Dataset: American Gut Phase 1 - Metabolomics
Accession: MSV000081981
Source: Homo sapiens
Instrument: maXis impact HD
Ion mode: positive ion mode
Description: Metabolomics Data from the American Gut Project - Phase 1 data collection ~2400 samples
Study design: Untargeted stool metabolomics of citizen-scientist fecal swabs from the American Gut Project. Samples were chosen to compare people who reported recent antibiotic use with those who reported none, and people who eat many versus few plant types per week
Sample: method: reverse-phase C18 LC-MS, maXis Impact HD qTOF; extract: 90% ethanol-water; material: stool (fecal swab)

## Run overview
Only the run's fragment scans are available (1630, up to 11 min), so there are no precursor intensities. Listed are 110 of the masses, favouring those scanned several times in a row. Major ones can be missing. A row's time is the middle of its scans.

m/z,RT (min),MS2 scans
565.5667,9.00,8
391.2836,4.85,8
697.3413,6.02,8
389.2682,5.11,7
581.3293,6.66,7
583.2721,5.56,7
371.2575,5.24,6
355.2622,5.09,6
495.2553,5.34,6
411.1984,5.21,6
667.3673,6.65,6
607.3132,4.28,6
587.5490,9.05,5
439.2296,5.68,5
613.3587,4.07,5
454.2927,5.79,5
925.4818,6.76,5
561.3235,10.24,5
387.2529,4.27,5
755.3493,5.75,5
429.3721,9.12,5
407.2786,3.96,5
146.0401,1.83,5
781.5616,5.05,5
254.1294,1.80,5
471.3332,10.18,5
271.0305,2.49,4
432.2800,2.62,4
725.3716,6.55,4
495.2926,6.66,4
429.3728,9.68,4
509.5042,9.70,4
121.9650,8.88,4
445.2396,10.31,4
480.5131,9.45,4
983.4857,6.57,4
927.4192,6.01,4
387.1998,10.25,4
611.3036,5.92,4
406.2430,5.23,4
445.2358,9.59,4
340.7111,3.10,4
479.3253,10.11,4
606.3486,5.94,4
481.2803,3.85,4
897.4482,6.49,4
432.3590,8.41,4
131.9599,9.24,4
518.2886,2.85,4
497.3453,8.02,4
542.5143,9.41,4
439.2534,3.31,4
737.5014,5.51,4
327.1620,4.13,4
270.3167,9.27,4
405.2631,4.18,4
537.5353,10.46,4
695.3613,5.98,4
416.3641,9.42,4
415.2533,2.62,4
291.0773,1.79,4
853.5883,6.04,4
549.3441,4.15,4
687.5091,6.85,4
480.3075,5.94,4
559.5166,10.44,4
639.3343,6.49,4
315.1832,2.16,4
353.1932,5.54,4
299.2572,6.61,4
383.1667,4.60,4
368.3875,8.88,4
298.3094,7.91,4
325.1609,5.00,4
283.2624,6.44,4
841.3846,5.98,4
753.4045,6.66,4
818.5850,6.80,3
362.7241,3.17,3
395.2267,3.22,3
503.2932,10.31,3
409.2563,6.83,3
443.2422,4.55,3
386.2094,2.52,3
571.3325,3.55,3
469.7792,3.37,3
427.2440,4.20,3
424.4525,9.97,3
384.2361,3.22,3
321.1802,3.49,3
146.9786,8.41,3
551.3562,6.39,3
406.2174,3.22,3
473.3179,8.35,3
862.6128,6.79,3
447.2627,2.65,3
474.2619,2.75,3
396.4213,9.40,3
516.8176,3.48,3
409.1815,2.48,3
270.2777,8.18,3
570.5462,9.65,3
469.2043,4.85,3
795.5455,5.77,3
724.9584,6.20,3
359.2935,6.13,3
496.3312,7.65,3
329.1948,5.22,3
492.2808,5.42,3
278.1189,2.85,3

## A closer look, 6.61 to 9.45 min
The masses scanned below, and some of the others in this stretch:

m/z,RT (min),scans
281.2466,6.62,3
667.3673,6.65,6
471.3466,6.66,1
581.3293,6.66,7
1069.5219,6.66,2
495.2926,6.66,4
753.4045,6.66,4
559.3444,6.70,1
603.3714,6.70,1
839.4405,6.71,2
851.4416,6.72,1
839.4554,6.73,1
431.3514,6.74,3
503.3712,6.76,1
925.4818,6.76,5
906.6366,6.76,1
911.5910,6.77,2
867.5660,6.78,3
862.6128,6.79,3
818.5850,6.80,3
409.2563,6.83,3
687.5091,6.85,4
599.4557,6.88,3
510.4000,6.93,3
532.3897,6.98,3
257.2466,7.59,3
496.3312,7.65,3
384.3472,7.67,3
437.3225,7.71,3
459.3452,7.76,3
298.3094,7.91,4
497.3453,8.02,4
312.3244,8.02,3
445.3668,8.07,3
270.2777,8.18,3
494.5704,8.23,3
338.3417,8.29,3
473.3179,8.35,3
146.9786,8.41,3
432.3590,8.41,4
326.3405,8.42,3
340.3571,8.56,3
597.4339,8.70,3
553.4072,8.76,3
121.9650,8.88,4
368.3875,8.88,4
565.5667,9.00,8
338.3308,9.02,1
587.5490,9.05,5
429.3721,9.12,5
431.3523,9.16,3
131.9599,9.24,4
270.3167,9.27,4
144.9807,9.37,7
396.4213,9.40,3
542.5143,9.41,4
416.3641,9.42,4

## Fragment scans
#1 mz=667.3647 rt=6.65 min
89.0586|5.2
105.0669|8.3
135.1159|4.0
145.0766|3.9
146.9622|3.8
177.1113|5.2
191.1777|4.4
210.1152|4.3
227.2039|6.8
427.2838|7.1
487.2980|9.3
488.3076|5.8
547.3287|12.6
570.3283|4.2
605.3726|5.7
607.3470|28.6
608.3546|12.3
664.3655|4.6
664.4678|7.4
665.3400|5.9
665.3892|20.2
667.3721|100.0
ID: Neutral losses: C6H12O6 to 487.2980. Low-mass fragments fit 135.1159 C10H15+, 89.0586 C4H9O2+.

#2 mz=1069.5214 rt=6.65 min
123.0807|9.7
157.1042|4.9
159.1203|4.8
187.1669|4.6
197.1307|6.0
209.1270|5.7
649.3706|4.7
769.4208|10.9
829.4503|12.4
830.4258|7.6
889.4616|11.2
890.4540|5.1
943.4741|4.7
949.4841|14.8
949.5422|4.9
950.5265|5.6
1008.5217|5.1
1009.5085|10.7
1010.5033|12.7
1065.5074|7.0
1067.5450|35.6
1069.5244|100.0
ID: Tentative composition C51H82NaO22+. A better scan would help confirm this.

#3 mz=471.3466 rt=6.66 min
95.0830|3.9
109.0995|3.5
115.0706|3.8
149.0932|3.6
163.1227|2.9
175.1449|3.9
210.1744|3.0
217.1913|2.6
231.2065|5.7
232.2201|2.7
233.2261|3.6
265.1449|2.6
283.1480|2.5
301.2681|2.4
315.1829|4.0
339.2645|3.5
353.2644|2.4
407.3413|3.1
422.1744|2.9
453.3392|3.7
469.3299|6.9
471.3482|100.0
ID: Ion formula C30H47O4+; adduct and structure open. A better scan would help confirm this.

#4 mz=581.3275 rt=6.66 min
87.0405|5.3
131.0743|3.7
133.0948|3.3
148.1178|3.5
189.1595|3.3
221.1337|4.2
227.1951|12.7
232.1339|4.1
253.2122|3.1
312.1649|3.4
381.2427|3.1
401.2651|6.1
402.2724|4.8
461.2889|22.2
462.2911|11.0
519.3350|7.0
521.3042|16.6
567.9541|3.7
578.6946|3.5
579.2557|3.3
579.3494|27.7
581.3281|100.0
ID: Tentative composition C29H50NaO10+. A better scan would help confirm this.

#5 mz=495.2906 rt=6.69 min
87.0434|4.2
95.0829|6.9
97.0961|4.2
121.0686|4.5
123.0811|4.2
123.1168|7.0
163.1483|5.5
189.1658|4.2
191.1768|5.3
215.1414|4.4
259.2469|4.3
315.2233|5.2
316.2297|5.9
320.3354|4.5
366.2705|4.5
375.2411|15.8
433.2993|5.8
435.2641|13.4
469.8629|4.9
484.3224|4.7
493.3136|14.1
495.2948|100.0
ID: Tentative composition C25H44NaO8+. A better scan would help confirm this.

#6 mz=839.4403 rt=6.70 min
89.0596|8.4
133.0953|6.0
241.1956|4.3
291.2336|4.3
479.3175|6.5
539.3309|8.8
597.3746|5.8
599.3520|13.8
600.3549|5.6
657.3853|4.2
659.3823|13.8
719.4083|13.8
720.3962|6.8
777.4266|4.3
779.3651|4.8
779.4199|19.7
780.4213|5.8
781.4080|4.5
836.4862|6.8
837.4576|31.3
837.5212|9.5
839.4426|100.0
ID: Tentative composition C41H68NaO16+. A better scan would help confirm this.

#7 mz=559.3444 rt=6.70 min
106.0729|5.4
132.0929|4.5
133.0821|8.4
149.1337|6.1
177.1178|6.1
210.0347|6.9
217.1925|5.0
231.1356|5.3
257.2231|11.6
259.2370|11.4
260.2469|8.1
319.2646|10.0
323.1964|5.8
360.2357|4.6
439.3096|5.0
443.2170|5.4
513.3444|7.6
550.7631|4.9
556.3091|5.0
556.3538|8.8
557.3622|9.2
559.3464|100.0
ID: Ion formula C27H52NaO10+; adduct and structure open. Another ion of the same compound would help confirm this.

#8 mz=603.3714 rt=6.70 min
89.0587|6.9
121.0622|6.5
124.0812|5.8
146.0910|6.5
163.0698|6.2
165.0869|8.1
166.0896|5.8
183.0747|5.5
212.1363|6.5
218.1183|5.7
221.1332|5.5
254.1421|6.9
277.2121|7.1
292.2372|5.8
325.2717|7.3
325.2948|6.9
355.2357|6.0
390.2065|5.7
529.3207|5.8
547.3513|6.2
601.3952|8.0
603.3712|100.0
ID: Tentative composition C29H56NaO11+. Another ion of the same compound would help confirm this.

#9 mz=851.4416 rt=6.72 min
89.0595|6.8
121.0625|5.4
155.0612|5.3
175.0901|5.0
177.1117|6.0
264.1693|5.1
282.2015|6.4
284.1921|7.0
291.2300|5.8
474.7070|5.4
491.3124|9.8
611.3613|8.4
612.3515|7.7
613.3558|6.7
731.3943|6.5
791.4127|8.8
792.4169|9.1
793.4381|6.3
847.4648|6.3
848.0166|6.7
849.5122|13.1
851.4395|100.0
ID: Tentative composition C42H68NaO16+.
Fragment ions:
- 851.4395: precursor
- 793.4381: C42H65O14+
- 791.4127: C40H64NaO14+ (C2H4O2 lost)
- 612.3515: C32H52O11+•
- 491.3124: C30H44NaO4+
- 177.1117: C8H17O4+
- 121.0625: C6H10NaO+
- 89.0595: C4H9O2+

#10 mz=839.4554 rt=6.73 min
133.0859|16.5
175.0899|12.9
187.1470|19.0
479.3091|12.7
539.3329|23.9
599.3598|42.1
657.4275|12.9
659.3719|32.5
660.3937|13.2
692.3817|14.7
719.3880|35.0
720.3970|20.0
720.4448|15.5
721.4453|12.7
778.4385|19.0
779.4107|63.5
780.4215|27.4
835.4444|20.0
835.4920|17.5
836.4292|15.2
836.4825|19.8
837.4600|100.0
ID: Low-mass fragments fit 133.0859 C6H13O3+.

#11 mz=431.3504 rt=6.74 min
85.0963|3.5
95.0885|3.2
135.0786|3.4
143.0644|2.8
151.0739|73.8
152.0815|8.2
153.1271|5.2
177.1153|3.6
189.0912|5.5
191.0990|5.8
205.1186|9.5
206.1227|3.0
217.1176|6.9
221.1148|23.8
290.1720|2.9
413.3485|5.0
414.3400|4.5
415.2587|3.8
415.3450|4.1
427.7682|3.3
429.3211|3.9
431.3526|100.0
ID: Ion formula C28H47O3+; adduct and structure open. A better scan would help confirm this.

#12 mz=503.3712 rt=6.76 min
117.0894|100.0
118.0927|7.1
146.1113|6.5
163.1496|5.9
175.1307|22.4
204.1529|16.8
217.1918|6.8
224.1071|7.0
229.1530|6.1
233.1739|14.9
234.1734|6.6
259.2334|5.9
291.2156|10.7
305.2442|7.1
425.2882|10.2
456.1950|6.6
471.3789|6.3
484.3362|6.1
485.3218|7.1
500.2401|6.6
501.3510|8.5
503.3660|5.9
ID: Tentative composition C31H51O5+. A better scan would help confirm this. Some main peaks are unassigned, so the spectrum may be mixed.

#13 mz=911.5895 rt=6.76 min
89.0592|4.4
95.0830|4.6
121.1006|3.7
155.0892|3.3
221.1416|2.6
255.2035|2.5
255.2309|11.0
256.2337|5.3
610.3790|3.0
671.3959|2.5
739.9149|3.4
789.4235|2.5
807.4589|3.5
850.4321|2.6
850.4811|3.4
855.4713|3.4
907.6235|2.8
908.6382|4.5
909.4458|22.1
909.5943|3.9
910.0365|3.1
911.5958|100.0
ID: Ion formula C44H88NaO17+; adduct and structure open. Another ion of the same compound would help confirm this.

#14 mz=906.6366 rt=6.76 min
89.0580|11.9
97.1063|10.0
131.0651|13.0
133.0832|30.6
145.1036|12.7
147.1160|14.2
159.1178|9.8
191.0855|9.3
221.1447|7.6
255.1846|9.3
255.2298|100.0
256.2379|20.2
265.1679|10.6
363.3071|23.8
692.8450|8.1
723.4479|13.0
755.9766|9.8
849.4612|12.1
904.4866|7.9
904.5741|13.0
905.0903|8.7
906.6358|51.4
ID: Likely CCCCCCCCCCCCCC(=O)OCCOCCOCCOCCOCCOCCOCCOCCOCCOCCOCCOCCOCCOCCOCCO or a close isomer (C44H88O17, [M+NH4]+). Class: Fatty Acyls. A better scan would help confirm this.
Fragment ions:
- 906.6358: precursor
- 265.1679: C15H23NO3+•
- 255.2298: C16H31O2+
- 191.0855: C15H11+
- 147.1160: C11H15+

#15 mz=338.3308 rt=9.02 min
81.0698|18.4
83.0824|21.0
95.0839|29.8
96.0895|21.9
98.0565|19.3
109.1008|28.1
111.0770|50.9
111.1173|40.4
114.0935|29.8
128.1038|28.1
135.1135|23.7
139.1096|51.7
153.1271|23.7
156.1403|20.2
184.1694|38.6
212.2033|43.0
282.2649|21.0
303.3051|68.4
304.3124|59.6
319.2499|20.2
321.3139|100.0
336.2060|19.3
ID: Low-mass fragments fit 111.1173 C8H15+, 109.1008 C8H13+, 81.0698 C6H9+.

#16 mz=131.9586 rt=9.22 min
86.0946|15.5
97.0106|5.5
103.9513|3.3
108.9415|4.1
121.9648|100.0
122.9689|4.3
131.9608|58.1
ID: Reads as inorganic or metal-containing ion. A better scan would help confirm this.

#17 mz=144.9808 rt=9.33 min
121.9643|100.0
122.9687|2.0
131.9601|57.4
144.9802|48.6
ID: Reads as inorganic or metal-containing ion.

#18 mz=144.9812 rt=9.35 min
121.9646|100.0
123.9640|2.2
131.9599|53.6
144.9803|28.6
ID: Reads as inorganic or metal-containing ion.

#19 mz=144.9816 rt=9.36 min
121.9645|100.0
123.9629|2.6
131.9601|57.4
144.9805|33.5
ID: Reads as inorganic or metal-containing ion.

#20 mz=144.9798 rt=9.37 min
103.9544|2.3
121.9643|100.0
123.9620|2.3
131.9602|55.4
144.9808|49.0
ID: Reads as inorganic or metal-containing ion.

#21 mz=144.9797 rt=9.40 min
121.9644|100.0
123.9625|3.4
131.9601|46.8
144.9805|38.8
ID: Reads as inorganic or metal-containing ion.

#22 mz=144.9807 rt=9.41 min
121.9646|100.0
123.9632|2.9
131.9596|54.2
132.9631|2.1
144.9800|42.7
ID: Reads as inorganic or metal-containing ion.

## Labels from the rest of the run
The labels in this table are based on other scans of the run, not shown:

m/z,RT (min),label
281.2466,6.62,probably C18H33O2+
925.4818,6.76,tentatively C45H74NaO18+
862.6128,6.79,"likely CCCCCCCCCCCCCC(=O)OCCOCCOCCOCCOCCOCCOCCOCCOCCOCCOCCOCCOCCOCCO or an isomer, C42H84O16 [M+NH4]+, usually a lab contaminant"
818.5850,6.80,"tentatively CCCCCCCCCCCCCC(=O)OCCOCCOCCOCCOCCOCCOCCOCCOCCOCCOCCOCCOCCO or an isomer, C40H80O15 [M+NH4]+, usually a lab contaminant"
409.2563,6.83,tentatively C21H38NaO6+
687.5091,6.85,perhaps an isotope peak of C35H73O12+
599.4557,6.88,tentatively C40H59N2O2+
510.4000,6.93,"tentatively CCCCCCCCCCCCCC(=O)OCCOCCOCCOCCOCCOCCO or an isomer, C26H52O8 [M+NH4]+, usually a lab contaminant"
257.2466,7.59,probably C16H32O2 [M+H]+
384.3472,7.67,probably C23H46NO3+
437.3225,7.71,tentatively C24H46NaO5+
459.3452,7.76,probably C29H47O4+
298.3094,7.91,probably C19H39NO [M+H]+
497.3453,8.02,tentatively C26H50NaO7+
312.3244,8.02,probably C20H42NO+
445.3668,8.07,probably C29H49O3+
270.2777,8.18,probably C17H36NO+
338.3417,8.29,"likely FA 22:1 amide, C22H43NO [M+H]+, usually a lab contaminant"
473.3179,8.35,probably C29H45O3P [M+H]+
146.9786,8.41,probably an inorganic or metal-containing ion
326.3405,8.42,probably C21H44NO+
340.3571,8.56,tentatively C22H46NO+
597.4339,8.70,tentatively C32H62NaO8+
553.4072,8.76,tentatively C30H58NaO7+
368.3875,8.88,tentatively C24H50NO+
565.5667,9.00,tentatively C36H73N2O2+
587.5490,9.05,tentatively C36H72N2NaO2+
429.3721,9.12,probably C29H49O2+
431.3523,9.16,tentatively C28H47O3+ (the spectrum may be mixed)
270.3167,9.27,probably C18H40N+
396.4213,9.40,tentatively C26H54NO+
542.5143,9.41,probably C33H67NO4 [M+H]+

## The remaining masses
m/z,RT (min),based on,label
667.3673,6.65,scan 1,unknown
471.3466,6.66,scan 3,probably C30H47O4+
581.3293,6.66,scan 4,tentatively C29H50NaO10+
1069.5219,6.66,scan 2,tentatively C51H82NaO22+
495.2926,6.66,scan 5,tentatively C25H44NaO8+
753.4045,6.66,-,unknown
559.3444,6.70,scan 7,probably C27H52NaO10+
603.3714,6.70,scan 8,tentatively C29H56NaO11+
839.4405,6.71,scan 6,tentatively C41H68NaO16+
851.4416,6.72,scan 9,tentatively C42H68NaO16+
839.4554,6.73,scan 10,unknown
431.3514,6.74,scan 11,probably C28H47O3+
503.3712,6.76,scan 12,tentatively C31H51O5+ (the spectrum may be mixed)
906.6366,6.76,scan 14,"likely CCCCCCCCCCCCCC(=O)OCCOCCOCCOCCOCCOCCOCCOCCOCCOCCOCCOCCOCCOCCOCCO or an isomer, C44H88O17 [M+NH4]+, usually a lab contaminant"
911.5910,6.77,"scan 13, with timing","probably [M+Na]+ of the molecule that gives 906.6366 (C44H88O17), usually a lab contaminant"
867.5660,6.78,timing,"probably [M+Na]+ of the molecule that gives 862.6128 (C42H84O16), usually a lab contaminant"
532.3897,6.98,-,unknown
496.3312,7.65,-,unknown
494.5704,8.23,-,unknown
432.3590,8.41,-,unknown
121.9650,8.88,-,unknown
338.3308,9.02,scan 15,unknown
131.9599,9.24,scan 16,probably an inorganic or metal-containing ion
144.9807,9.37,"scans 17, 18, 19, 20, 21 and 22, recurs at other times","probably an inorganic or metal-containing ion (perhaps background, or a peak's tail)"
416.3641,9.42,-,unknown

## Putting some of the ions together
- At 6.76 min, 2 masses probably come from one molecule, likely CCCCCCCCCCCCCC(=O)OCCOCCOCCOCCOCCOCCOCCOCCOCCOCCOCCOCCOCCOCCOCCO or an isomer (C44H88O17), usually a lab contaminant: 906.6366 [M+NH4]+ and 911.5910 [M+Na]+.
- At 6.79 min, 2 masses probably come from one molecule, likely CCCCCCCCCCCCCC(=O)OCCOCCOCCOCCOCCOCCOCCOCCOCCOCCOCCOCCOCCOCCO or an isomer (C42H84O16), usually a lab contaminant: 862.6128 [M+NH4]+ and 867.5660 [M+Na]+.